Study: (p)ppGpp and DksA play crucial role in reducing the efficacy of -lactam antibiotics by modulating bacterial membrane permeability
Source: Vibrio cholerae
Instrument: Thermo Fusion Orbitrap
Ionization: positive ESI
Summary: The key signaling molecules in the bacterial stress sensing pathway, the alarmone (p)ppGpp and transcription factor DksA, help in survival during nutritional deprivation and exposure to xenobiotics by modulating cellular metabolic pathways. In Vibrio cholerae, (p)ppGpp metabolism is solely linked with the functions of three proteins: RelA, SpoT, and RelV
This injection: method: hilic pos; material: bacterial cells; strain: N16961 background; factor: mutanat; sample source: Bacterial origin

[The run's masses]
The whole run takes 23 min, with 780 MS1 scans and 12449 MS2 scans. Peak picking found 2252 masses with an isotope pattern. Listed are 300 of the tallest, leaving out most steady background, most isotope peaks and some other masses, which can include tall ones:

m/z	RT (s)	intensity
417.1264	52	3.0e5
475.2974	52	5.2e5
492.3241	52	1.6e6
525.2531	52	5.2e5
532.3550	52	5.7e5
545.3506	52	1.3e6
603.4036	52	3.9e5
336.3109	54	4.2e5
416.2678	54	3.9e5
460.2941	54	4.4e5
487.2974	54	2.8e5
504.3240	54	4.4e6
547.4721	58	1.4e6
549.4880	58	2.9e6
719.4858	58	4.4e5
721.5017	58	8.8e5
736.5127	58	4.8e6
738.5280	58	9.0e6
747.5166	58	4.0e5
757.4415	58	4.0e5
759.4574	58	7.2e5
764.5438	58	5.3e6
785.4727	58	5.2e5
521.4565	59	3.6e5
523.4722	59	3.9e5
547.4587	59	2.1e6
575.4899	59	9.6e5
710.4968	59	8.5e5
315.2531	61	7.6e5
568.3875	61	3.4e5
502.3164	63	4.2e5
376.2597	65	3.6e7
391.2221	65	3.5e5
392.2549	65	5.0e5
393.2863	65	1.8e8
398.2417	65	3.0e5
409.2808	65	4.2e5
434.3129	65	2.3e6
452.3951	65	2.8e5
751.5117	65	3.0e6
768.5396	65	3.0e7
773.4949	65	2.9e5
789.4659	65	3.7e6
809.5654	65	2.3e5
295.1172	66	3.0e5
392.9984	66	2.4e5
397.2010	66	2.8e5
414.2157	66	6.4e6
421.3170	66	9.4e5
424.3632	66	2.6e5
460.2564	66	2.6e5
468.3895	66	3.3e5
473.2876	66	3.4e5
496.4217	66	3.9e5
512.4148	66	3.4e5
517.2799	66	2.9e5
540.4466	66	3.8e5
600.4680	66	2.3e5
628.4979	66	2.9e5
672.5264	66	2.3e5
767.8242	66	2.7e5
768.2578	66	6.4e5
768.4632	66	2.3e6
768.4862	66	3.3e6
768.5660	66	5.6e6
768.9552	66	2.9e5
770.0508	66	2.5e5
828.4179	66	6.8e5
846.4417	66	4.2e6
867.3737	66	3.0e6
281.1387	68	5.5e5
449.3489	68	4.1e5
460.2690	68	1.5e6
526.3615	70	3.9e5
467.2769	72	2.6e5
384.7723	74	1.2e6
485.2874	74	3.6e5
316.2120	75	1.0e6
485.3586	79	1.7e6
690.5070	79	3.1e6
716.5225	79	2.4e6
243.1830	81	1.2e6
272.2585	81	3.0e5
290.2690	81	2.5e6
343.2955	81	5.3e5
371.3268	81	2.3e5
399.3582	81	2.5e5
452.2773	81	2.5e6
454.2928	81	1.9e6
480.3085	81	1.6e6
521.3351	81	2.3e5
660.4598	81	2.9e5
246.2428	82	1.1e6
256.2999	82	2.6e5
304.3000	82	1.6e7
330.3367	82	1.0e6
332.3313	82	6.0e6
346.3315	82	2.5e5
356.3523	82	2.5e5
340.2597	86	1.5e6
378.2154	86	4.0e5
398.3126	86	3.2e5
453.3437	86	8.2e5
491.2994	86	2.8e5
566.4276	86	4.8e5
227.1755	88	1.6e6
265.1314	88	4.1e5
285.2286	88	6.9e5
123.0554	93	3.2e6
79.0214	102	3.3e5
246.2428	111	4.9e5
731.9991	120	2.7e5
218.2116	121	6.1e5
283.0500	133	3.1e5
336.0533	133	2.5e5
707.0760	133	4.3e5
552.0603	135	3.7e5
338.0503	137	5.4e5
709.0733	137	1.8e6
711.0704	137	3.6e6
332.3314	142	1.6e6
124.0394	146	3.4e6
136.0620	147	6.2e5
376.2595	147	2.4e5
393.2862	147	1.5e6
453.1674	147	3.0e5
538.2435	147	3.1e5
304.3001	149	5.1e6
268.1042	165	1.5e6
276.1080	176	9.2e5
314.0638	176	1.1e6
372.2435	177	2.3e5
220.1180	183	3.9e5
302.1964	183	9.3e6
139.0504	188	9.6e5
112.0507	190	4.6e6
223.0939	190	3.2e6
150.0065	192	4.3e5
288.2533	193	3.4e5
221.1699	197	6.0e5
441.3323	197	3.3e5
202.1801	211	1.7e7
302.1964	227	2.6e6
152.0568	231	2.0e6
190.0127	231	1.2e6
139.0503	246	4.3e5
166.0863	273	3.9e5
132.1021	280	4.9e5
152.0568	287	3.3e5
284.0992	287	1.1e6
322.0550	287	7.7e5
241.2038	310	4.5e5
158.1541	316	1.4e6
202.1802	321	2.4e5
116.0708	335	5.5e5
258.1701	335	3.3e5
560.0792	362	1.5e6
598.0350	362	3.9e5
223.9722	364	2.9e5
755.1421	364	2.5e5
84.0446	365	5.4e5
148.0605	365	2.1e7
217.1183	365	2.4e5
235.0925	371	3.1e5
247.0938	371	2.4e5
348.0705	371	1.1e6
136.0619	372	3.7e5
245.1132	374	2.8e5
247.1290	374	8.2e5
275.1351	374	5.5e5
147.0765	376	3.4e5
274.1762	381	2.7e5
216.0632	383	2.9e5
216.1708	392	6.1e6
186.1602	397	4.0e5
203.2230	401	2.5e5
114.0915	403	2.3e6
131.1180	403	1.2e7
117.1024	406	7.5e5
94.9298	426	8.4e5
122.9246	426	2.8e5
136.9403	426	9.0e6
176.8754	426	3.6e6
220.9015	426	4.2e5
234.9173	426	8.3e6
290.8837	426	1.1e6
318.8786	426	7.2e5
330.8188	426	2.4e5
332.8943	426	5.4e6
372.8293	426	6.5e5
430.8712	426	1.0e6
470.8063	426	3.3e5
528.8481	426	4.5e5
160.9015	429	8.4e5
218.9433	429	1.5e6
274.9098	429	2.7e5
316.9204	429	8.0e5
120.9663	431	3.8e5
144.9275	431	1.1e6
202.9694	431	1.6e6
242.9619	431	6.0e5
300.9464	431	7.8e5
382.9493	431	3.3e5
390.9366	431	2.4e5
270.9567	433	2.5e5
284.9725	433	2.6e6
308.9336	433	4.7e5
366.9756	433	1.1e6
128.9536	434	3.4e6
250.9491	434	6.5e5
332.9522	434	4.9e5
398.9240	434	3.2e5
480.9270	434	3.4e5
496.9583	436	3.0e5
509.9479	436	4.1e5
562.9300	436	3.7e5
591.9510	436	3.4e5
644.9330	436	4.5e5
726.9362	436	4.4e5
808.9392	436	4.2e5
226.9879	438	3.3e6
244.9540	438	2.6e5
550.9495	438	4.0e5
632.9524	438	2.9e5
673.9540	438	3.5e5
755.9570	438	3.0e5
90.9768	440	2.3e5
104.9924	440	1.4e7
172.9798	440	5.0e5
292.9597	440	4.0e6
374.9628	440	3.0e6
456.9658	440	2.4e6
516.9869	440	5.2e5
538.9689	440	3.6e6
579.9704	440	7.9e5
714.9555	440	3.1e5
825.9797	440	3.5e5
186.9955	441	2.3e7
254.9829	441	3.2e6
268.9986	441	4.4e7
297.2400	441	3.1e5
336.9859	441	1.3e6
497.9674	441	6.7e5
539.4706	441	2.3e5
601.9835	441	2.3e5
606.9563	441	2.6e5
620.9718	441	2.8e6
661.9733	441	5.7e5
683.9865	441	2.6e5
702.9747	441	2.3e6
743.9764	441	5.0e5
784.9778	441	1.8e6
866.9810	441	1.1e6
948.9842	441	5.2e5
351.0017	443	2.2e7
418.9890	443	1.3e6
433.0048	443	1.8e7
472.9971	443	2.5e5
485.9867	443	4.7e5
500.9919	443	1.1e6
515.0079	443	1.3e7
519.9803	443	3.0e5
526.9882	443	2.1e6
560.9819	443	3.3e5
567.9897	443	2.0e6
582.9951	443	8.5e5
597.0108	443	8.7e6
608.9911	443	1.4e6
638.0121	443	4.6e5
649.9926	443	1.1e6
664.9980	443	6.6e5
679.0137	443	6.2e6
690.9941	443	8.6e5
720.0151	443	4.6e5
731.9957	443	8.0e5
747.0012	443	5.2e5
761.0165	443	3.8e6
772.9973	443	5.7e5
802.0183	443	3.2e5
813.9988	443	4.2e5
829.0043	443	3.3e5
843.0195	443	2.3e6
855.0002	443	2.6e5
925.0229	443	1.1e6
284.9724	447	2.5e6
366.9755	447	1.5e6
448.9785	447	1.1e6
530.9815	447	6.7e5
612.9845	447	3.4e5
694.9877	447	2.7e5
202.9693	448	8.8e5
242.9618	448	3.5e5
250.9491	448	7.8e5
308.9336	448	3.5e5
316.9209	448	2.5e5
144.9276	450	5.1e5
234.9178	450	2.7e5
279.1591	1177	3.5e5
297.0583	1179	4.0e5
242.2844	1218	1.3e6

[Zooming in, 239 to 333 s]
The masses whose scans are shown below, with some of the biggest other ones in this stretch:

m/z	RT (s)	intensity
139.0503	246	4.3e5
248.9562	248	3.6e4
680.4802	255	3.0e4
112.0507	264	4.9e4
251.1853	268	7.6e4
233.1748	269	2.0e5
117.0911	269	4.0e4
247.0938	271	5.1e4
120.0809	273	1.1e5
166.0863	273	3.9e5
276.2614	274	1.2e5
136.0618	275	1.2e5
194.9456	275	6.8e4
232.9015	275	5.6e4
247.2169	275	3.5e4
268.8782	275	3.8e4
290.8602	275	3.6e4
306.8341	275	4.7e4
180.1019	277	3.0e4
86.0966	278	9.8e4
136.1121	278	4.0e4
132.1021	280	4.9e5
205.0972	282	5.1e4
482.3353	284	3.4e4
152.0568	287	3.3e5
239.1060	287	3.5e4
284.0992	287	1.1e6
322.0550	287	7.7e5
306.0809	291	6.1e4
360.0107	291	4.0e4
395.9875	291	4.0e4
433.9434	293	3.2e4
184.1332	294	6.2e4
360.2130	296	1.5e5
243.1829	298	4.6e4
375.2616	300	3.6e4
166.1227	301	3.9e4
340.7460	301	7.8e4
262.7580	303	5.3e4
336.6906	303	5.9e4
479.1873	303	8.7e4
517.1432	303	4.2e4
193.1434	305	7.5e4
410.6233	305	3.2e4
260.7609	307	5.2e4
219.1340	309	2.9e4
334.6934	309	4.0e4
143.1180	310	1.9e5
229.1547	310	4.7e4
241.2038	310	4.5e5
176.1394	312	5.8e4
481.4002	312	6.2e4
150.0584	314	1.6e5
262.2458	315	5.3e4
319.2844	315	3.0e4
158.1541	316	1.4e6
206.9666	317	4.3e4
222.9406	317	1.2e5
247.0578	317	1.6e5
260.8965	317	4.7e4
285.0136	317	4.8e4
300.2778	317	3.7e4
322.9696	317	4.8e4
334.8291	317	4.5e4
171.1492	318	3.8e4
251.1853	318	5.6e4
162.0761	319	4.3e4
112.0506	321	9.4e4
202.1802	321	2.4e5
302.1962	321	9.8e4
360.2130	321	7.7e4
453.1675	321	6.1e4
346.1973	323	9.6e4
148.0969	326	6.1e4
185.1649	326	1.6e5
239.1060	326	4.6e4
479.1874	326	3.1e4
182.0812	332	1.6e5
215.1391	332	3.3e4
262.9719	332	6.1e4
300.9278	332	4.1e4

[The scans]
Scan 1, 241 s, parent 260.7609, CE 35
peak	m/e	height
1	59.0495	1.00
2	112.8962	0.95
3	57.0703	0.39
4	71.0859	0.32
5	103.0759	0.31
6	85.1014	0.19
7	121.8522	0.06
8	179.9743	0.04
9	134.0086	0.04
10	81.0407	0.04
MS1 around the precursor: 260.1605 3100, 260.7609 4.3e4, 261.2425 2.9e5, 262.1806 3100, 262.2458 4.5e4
No formula scored well. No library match. The spectrum may be mixed.

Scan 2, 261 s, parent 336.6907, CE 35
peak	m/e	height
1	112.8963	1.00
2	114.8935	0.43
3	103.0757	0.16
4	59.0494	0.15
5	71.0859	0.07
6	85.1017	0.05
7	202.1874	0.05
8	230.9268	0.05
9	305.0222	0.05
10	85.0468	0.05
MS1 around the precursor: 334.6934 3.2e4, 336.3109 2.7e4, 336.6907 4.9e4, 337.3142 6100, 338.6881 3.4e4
Reads as inorganic or metal-containing ion. (p = 0.80)

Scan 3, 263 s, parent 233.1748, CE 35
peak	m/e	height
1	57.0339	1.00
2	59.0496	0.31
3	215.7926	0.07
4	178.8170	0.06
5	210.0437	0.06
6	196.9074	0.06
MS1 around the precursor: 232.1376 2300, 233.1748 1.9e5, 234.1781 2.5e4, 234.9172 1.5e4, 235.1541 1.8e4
Ion formula probably C12H25O4+. (p = 0.89).
Peak assignments: 57.0339 C3H5O+; 59.0496 C3H7O+

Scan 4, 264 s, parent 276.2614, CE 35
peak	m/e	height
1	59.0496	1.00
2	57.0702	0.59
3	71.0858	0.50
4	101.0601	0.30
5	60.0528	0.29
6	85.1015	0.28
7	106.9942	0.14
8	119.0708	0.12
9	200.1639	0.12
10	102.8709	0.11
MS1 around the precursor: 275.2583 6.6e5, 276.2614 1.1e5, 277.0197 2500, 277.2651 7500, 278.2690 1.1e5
C16H35O3+; most likely C16H34O3 as [M+H]+. No structure assigned. The selected precursor is its M+1 isotope peak. (p = 0.89)

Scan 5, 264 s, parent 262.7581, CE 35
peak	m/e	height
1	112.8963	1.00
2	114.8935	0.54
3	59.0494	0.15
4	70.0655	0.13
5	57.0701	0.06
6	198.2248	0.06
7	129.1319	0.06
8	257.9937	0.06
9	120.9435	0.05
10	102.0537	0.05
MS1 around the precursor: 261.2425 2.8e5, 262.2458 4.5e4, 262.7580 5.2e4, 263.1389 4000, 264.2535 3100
No formula scored well. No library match. The spectrum may be mixed.

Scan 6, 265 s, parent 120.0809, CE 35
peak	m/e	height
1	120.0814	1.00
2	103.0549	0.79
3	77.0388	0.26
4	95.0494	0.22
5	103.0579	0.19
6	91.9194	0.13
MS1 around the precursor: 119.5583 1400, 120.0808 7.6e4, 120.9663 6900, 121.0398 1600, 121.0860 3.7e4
Mass differences fit NH3 to 103.0549. No formula scored well. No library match.

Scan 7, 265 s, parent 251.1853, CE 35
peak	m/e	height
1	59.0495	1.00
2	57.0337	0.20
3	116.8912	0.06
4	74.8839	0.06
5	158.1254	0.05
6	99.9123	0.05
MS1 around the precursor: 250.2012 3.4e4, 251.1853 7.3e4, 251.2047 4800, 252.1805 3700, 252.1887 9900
[M+H]+ of C12H26O5; best candidate, uncertain: Tetrapropylene glycol, CC(O)COC(C)COC(C)COC(C)CO. (p = 0.65).
Candidates for C12H26O5 [M+H]+, with the chance of each: Tetrapropylene glycol, CC(O)COC(C)COC(C)COC(C)CO, p=0.65; CC(O)COC(C)COCC(C)OCC(C)O, p=0.06; not listed, p=0.29
Peak assignments: 57.0337 C3H5O+; 59.0495 C3H7O+

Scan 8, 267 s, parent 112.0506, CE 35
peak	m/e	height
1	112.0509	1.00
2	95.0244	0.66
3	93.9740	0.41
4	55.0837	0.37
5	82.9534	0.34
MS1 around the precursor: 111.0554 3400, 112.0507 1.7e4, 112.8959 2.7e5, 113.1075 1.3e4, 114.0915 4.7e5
C4H6N3O+; most likely C4H5N3O as [M+H]+. No structure assigned.

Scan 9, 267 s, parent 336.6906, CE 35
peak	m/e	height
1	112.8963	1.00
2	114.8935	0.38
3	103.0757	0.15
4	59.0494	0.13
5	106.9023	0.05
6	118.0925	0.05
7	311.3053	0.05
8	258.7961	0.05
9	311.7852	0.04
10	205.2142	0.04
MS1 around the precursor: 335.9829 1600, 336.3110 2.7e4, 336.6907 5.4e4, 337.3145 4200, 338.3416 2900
Reads as inorganic or metal-containing ion. (p = 0.80)

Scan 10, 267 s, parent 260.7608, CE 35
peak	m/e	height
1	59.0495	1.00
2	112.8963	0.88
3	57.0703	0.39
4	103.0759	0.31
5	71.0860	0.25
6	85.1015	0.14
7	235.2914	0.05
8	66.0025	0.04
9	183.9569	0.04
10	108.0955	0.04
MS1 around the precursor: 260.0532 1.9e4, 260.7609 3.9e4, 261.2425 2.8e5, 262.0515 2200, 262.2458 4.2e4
No formula scored well. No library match. The spectrum may be mixed.

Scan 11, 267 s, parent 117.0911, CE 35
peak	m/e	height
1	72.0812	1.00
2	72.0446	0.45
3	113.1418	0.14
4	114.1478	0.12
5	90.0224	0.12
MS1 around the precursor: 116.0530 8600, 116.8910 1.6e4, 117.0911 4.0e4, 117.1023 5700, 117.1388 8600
C6H13O2+; most likely C6H12O2 as [M+H]+. No structure assigned. Much of the strong signal is not assigned to this ion.

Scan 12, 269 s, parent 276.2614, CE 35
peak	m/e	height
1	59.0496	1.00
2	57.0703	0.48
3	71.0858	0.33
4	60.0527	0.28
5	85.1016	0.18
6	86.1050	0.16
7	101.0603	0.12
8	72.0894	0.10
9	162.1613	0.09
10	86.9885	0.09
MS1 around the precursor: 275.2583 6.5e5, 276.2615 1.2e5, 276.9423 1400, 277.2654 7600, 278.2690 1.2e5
C16H35O3+; most likely C16H34O3 as [M+H]+. No structure assigned. The selected precursor is its M+1 isotope peak. (p = 0.91)

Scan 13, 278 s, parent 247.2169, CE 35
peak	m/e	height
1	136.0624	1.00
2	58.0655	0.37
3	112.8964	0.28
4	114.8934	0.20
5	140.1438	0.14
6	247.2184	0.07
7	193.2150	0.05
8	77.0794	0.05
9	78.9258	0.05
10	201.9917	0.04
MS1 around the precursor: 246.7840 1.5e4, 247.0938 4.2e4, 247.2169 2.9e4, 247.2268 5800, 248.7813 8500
No formula scored well. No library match. The spectrum may be mixed.

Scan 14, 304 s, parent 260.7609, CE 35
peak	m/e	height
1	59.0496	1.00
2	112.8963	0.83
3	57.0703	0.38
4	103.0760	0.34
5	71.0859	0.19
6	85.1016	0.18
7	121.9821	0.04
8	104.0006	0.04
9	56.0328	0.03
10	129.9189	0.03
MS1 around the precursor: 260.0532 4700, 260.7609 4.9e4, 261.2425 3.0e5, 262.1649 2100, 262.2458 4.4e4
No formula scored well. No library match. The spectrum may be mixed.

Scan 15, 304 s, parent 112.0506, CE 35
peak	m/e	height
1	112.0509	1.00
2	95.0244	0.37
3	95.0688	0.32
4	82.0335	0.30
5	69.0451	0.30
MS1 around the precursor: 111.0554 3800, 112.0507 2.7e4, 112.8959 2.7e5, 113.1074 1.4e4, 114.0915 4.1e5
C4H6N3O+; most likely C4H5N3O as [M+H]+. No structure assigned. (p = 0.86).
Candidates for C4H5N3O [M+H]+, with the chance of each: Cytosine, N=c1ccnc(O)[nH]1, p=0.37; Imexon, NC1=NC(=O)N2CC12, p=0.07; 3H-pyrazole-4-carboxamide, NC(=O)C1=CN=NC1, p=0.05; not listed, p=0.51
Peak assignments: 69.0451 C3H5N2+ (HNCO lost); 95.0244 C4H3N2O+ (NH3 lost); 112.0509 C4H6N3O+ precursor

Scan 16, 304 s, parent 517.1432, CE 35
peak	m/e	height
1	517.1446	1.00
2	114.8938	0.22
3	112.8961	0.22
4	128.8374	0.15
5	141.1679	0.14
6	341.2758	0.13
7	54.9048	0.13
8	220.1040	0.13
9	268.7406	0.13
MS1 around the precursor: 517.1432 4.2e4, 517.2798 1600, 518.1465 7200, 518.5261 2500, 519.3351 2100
Ion formula probably C19H30KN2O12+. Another ion of the same compound would help confirm this.

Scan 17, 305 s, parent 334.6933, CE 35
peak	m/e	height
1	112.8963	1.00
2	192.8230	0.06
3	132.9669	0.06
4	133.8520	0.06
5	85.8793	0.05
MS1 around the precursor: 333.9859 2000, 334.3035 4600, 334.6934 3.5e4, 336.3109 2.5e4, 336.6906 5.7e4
Reads as inorganic or metal-containing ion. (p = 0.65)

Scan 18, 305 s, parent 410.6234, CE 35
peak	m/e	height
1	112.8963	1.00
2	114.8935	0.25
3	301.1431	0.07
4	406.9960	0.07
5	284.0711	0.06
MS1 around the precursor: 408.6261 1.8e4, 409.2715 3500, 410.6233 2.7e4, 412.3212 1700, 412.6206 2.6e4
Reads as inorganic or metal-containing ion. (p = 0.65)

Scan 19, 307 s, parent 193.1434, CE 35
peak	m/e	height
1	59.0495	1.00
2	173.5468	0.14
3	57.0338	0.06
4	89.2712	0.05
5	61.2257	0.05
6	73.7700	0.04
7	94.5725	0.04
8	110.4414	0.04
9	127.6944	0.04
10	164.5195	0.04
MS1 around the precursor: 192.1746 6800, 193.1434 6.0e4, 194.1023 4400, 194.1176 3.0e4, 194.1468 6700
Ion formula C9H21O4+; adduct and structure open. (p = 0.98).
Peak assignments: 57.0338 C3H5O+; 59.0495 C3H7O+

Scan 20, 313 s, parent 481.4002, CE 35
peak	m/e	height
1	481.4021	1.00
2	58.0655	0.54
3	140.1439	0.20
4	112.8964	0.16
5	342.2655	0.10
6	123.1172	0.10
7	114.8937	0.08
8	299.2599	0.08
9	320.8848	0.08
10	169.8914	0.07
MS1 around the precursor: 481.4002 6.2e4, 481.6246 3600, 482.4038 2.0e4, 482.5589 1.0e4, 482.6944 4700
C28H53N2O4+; most likely C28H52N2O4 as [M+H]+. No structure assigned. (p = 0.94).
Candidates for C28H52N2O4 [M+H]+, with the chance of each: Bis(2,2,6,6-tetramethyl-4-piperidyl)sebacate, CC1(C)CC(OC(=O)CCCCCCCCC(=O)OC2CC(C)(C)NC(C)(C)C2)CC(C)(C)N1, p=0.21; CC1(C)CC(OC(=O)C(CCCCCCCC(=O)O)C2CC(C)(C)NC(C)(C)C2)CC(C)(C)N1, p=0.05; not listed, p=0.74
Peak assignments: 58.0655 C3H8N+; 123.1172 C9H15+; 140.1439 C9H18N+; 299.2599 C18H35O3+; 342.2655 C19H36NO4+; 481.4021 C28H53N2O4+ precursor

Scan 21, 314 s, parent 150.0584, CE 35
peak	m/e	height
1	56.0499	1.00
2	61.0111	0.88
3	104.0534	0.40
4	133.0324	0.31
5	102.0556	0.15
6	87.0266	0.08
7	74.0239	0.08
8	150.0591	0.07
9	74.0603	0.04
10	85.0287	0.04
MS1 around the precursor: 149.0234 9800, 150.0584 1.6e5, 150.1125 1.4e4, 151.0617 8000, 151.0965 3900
[M+H]+, C5H11NO2S, CSCCC(N)C(=O)O, Methionine [level 2].
Peak assignments: 56.0499 C3H6N+ (C2H6O2S lost); 61.0111 C2H5S+ (C3H7NO2 lost); 74.0239 C2H4NO2+ (C3H8S lost); 74.0603 C3H8NO+ (C2H4OS lost); 85.0287 C4H5O2+; 87.0266 C4H7S+ (CH5NO2 lost); 102.0556 C4H8NO2+ (CH4S lost); 104.0534 C4H10NS+ (CH2O2 lost); 133.0324 C5H9O2S+ (NH3 lost); 150.0591 C5H12NO2S+ precursor

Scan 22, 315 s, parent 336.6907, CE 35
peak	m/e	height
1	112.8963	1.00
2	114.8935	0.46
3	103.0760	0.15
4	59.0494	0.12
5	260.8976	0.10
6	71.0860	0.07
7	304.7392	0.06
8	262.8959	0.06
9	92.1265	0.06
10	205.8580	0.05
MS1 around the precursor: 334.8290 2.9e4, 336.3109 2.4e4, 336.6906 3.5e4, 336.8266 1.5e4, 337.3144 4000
Reads as inorganic or metal-containing ion. (p = 0.80) The spectrum may be mixed.

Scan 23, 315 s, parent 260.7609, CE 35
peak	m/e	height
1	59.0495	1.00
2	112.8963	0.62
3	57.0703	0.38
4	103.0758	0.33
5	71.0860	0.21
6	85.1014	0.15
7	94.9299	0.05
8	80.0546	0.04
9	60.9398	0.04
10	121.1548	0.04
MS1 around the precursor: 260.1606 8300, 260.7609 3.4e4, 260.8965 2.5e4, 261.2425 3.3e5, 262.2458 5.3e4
No formula scored well. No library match. The spectrum may be mixed.

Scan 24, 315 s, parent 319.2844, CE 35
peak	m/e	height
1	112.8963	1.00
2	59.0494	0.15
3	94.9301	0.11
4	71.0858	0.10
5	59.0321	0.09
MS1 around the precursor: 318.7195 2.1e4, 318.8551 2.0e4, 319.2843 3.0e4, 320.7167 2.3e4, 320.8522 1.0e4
No formula scored well. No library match. The spectrum may be mixed.

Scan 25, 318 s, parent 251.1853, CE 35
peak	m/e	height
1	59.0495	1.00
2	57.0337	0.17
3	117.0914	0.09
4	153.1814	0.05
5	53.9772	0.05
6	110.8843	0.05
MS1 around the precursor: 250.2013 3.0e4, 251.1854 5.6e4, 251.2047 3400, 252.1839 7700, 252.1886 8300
Tentatively Tetrapropylene glycol, CC(O)COC(C)COC(C)COC(C)CO or a related isomer (C12H26O5, [M+H]+). (p = 0.51).
Candidates for C12H26O5 [M+H]+, with the chance of each: Tetrapropylene glycol, CC(O)COC(C)COC(C)COC(C)CO, p=0.38; CC(O)COCC(C)OC(C)COCC(C)O, p=0.07; 1-[2-[2-(2-hydroxypropoxy)propoxy]propoxy]propan-2-ol, CC(O)COCC(C)OCC(C)OCC(C)O, p=0.06; 3-[3-[3-(3-hydroxypropoxy)propoxy]propoxy]propan-1-ol, OCCCOCCCOCCCOCCCO, p=0.04; not listed, p=0.45
Peak assignments: 57.0337 C3H5O+; 59.0495 C3H7O+; 117.0914 C6H13O2+

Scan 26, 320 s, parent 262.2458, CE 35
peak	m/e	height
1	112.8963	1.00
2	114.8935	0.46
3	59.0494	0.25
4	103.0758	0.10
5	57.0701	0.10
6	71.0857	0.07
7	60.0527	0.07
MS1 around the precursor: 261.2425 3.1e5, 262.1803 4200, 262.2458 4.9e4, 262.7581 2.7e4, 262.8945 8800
Ion formula C15H33O3+; adduct and structure open. The selected precursor is its M+1 isotope peak.

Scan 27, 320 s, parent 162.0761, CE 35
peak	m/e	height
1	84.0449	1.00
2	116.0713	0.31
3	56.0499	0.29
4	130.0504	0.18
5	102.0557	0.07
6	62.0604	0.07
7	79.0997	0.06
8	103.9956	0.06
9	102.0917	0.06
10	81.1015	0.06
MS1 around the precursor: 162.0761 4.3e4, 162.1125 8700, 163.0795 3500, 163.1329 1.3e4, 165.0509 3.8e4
Level 3: C6H11NO4 | [M+H]+ | Glutamic acid gamma methyl ester or isomer | COC(=O)CCC(N)C(=O)O.
Peak assignments: 56.0499 C3H6N+; 84.0449 C4H6NO+ (C2H6O3 lost); 102.0557 C4H8NO2+ (C2H4O2 lost); 116.0713 C5H10NO2+ (CH2O2 lost); 130.0504 C5H8NO3+ (CH4O lost)

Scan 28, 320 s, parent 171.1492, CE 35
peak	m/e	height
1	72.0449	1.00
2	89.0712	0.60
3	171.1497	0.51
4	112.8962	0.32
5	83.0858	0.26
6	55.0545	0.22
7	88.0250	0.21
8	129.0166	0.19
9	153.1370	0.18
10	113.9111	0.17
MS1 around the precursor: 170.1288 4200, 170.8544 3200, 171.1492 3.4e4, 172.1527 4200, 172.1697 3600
[M+H]+ of C9H18N2O; best candidate, uncertain: 3-Cyclohexyl-1,1-dimethylurea, CN(C)C(=O)NC1CCCCC1. (p = 0.58).
Candidates for C9H18N2O [M+H]+, with the chance of each: 3-Cyclohexyl-1,1-dimethylurea, CN(C)C(=O)NC1CCCCC1, p=0.58; N,N,4,4,6-pentamethyl-5,6-dihydro-1,3-oxazin-2-amine, CC1CC(C)(C)N=C(N(C)C)O1, p=0.05; not listed, p=0.37
Peak assignments: 55.0545 C4H7+; 72.0449 C3H6NO+ (C6H13N lost); 83.0858 C6H11+ (C3H8N2O lost); 89.0712 C3H9N2O+ (C6H10 lost); 171.1497 C9H19N2O+ precursor

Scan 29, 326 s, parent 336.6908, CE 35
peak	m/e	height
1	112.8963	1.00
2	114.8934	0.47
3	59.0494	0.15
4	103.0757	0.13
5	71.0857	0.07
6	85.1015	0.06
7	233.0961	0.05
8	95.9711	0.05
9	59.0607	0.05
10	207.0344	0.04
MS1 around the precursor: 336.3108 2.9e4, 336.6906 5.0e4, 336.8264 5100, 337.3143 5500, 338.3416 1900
Reads as inorganic or metal-containing ion. (p = 0.80)

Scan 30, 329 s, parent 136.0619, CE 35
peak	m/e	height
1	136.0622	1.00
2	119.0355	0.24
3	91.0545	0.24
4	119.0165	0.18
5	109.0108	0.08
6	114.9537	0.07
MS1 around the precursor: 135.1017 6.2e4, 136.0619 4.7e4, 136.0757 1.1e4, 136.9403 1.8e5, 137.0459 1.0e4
Ion formula C5H6N5+; adduct and structure open.

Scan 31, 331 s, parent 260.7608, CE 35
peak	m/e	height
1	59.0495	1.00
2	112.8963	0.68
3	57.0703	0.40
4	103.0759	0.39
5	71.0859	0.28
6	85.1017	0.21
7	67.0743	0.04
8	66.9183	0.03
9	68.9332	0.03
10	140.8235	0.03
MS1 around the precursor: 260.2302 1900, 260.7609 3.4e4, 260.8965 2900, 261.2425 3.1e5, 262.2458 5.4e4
No formula scored well. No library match. The spectrum may be mixed.

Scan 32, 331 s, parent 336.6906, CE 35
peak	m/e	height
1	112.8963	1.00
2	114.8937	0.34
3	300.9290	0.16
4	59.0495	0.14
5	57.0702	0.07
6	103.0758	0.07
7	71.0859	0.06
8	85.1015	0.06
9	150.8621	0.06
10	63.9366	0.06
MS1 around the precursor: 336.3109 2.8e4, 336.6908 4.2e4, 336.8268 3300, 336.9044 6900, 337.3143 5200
Reads as inorganic or metal-containing ion. (p = 0.80) The spectrum may be mixed.

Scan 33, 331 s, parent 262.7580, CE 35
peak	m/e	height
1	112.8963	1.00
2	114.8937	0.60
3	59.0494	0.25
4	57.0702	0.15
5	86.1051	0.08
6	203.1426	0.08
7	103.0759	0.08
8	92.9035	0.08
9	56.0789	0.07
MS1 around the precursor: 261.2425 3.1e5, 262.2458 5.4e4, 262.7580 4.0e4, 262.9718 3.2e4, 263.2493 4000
No formula scored well. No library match. The spectrum may be mixed.

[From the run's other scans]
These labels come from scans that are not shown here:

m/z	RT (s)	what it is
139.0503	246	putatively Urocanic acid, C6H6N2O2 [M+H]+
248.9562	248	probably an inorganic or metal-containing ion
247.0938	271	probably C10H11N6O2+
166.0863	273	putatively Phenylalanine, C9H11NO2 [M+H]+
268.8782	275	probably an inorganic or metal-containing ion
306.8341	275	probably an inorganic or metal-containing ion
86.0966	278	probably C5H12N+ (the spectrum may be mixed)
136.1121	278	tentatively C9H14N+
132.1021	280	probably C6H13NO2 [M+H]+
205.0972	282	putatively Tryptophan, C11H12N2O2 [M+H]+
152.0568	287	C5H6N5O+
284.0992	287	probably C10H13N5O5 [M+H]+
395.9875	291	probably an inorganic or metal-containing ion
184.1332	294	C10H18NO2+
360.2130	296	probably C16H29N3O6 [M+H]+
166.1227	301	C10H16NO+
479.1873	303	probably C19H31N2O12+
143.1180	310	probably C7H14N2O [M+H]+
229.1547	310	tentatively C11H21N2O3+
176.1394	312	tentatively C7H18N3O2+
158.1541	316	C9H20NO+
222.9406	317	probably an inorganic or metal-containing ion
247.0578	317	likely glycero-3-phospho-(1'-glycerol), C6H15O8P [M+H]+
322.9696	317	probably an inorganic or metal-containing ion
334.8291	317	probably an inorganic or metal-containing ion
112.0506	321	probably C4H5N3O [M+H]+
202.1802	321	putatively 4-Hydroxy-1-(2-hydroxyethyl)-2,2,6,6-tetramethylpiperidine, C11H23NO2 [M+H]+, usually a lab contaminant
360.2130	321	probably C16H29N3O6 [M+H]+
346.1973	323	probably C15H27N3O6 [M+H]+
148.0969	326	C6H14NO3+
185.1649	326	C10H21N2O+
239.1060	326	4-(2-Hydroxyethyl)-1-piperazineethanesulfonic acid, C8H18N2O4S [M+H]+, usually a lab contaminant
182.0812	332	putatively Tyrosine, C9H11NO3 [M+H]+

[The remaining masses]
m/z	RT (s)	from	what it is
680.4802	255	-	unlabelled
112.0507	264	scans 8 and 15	probably C4H5N3O [M+H]+
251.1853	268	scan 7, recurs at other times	tentatively Tetrapropylene glycol, C12H26O5 [M+H]+, usually a lab contaminant (perhaps background, or a peak's tail)
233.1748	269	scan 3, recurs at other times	tentatively C12H25O4+ (perhaps background, or a peak's tail)
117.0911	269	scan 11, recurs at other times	probably C6H12O2 [M+H]+ (the spectrum may be mixed) (perhaps background, or a peak's tail)
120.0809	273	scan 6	unlabelled
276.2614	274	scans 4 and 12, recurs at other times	perhaps an isotope peak of C16H35O3+ (perhaps background, or a peak's tail)
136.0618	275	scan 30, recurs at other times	probably C5H6N5+ (perhaps background, or a peak's tail)
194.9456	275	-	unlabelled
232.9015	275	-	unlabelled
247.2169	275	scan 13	unlabelled
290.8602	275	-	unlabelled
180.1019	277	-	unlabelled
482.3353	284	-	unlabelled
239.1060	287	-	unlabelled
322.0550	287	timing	probably [M+K]+ of the molecule that gives 284.0992 (C10H13N5O5)
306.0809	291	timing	probably [M+Na]+ of the molecule that gives 284.0992 (C10H13N5O5)
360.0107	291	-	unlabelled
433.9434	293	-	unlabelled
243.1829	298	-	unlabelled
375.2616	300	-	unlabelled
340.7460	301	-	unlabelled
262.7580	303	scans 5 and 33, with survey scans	probably an isotope peak of 260.7609
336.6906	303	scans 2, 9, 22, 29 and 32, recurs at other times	probably an inorganic or metal-containing ion (perhaps background, or a peak's tail)
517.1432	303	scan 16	tentatively C19H30KN2O12+
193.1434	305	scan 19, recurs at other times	C9H21O4+ (perhaps background, or a peak's tail)
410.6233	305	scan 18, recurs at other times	probably an inorganic or metal-containing ion (perhaps background, or a peak's tail)
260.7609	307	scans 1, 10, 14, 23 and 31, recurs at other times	unlabelled (perhaps background, or a peak's tail)
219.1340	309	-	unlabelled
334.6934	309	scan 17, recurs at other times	probably an inorganic or metal-containing ion (perhaps background, or a peak's tail)
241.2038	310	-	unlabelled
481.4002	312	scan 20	probably C28H52N2O4 [M+H]+
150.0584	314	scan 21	putatively Methionine, C5H11NO2S [M+H]+
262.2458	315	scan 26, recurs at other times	perhaps an isotope peak of C15H33O3+ (perhaps background, or a peak's tail)
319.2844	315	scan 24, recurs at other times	unlabelled (perhaps background, or a peak's tail)
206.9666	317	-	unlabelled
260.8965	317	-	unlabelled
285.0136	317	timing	probably [M+K]+ of the molecule that gives 247.0578 (likely glycero-3-phospho-(1'-glycerol))
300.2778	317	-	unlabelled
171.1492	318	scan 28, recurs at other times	tentatively 3-Cyclohexyl-1,1-dimethylurea, C9H18N2O [M+H]+ (perhaps background, or a peak's tail)
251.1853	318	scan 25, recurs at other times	tentatively Tetrapropylene glycol or an isomer, C12H26O5 [M+H]+, usually a lab contaminant (perhaps background, or a peak's tail)
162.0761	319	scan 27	tentatively Glutamic acid gamma methyl ester or an isomer, C6H11NO4 [M+H]+
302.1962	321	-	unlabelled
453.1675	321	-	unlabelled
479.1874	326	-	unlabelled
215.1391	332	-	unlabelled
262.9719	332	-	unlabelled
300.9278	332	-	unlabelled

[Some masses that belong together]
- At 287 s, 3 masses probably come from one molecule, C10H13N5O5: 284.0992 [M+H]+, 306.0809 [M+Na]+ and 322.0550 [M+K]+.
- At 317 s, 2 masses probably come from one molecule, likely glycero-3-phospho-(1'-glycerol) (C6H15O8P): 247.0578 [M+H]+ and 285.0136 [M+K]+.